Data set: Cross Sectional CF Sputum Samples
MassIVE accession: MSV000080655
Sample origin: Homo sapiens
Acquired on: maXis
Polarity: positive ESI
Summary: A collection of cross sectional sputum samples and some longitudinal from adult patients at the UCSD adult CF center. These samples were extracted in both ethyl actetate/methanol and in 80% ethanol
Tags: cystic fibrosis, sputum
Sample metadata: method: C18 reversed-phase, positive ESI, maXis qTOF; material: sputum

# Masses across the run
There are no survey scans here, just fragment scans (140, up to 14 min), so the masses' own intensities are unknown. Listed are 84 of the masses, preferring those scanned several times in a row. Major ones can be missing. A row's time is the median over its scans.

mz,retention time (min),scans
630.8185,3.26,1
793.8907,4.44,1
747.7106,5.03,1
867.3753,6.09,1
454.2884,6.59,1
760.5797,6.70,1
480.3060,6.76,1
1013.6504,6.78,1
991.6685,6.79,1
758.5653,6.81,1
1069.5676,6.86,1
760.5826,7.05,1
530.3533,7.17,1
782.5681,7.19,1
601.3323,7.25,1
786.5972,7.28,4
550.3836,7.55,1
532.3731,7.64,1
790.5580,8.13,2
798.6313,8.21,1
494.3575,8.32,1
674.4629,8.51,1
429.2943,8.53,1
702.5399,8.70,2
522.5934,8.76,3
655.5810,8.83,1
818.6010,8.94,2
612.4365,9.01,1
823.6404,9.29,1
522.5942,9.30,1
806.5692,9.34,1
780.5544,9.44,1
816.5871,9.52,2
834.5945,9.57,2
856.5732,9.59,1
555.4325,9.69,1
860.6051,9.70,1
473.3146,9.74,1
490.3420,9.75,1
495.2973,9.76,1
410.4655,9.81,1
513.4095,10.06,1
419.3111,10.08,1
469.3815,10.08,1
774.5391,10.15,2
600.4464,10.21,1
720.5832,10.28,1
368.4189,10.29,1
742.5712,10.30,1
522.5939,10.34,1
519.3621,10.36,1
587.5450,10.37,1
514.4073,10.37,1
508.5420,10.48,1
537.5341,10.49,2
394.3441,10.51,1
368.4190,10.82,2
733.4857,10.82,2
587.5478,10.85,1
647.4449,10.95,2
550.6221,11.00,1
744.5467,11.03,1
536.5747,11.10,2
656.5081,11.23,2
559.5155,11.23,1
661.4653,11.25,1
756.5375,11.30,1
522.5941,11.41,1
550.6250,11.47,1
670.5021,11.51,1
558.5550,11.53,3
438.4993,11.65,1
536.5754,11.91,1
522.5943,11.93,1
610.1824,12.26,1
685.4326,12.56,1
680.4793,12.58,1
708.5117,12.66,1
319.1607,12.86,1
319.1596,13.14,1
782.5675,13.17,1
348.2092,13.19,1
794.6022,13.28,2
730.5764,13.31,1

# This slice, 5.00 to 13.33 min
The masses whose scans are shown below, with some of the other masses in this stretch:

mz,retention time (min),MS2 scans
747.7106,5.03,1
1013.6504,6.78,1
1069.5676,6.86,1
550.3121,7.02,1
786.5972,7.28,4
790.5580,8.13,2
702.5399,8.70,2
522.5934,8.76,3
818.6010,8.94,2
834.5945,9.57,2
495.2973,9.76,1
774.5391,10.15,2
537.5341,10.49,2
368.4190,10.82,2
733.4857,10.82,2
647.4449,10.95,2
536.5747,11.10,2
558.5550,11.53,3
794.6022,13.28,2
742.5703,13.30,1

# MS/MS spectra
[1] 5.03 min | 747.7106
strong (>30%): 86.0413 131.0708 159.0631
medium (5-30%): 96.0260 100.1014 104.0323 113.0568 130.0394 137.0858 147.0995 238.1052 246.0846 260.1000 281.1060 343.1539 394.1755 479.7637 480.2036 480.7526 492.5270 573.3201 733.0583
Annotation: Formula: undetermined. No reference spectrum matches.

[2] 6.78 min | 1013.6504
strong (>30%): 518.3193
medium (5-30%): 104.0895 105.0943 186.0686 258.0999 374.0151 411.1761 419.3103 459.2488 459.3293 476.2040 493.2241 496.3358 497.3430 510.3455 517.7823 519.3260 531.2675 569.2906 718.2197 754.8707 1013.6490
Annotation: Ion formula probably C48H100N2NaO14P2+. This ion alone may not settle the call. (p = 0.90)

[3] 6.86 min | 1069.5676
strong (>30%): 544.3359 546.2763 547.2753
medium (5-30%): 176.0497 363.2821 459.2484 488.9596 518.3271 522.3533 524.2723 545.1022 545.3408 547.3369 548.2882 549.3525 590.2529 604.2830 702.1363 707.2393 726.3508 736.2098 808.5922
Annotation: Ion formula probably C48H92N2NaO18P2+. This ion alone may not settle the call. Some main peaks are unassigned, so the spectrum may be mixed.

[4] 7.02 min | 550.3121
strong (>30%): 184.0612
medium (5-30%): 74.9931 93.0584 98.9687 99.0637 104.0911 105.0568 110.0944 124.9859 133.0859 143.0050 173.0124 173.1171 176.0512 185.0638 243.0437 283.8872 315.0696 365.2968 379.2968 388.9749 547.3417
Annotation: Ion formula probably C26H49NO9P+. A better scan would help confirm this. (p = 0.79).
Peak formulas, by exact mass: 105.0568 C7H7N+• | 133.0859 C6H13O3+ | 173.1171 C9H17O3+ | 379.2968 C20H44O4P+

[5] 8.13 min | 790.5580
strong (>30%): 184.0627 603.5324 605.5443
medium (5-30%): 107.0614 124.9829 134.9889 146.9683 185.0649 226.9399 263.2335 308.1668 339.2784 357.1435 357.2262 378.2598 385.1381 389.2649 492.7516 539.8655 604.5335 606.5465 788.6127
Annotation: Fragments are those of a phosphatidylserine. Mass fits PS 36:1, C42H80NO10P, as [M+H]+.
Peak formulas, by exact mass: 357.1435 C17H26O6P+ | 357.2262 C19H33O6+ | 603.5324 C39H71O4+

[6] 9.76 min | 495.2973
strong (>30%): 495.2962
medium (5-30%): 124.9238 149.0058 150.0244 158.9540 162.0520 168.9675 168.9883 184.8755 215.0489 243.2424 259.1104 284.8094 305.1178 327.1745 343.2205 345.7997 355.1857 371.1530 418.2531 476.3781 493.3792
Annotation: Ion formula probably C31H40N2NaO2+. This ion alone may not settle the call.

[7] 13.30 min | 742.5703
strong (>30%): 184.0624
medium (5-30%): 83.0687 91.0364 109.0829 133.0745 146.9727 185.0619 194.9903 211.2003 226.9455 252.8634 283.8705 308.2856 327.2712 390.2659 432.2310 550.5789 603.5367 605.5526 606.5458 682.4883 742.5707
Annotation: Ion formula probably C42H81NO7P+. A better scan would help confirm this. Some main peaks are unassigned, so the spectrum may be mixed.

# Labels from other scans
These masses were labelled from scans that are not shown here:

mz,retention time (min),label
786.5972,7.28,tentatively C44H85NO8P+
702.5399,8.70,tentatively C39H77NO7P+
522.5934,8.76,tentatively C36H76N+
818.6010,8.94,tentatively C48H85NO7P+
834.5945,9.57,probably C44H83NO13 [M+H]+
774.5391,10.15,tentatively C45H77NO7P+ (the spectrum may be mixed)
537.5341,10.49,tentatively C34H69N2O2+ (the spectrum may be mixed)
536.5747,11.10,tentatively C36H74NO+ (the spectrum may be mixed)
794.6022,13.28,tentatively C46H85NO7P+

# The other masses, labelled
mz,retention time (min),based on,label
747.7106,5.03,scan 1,unknown
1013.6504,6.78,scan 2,tentatively C48H100N2NaO14P2+
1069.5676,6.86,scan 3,tentatively C48H92N2NaO18P2+ (the spectrum may be mixed)
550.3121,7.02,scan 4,tentatively C26H49NO9P+
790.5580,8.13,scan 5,"PS 36:1, C42H80NO10P [M+H]+"
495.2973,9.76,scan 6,tentatively C31H40N2NaO2+
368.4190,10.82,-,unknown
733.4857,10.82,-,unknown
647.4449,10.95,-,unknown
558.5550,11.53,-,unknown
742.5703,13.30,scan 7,tentatively C42H81NO7P+ (the spectrum may be mixed)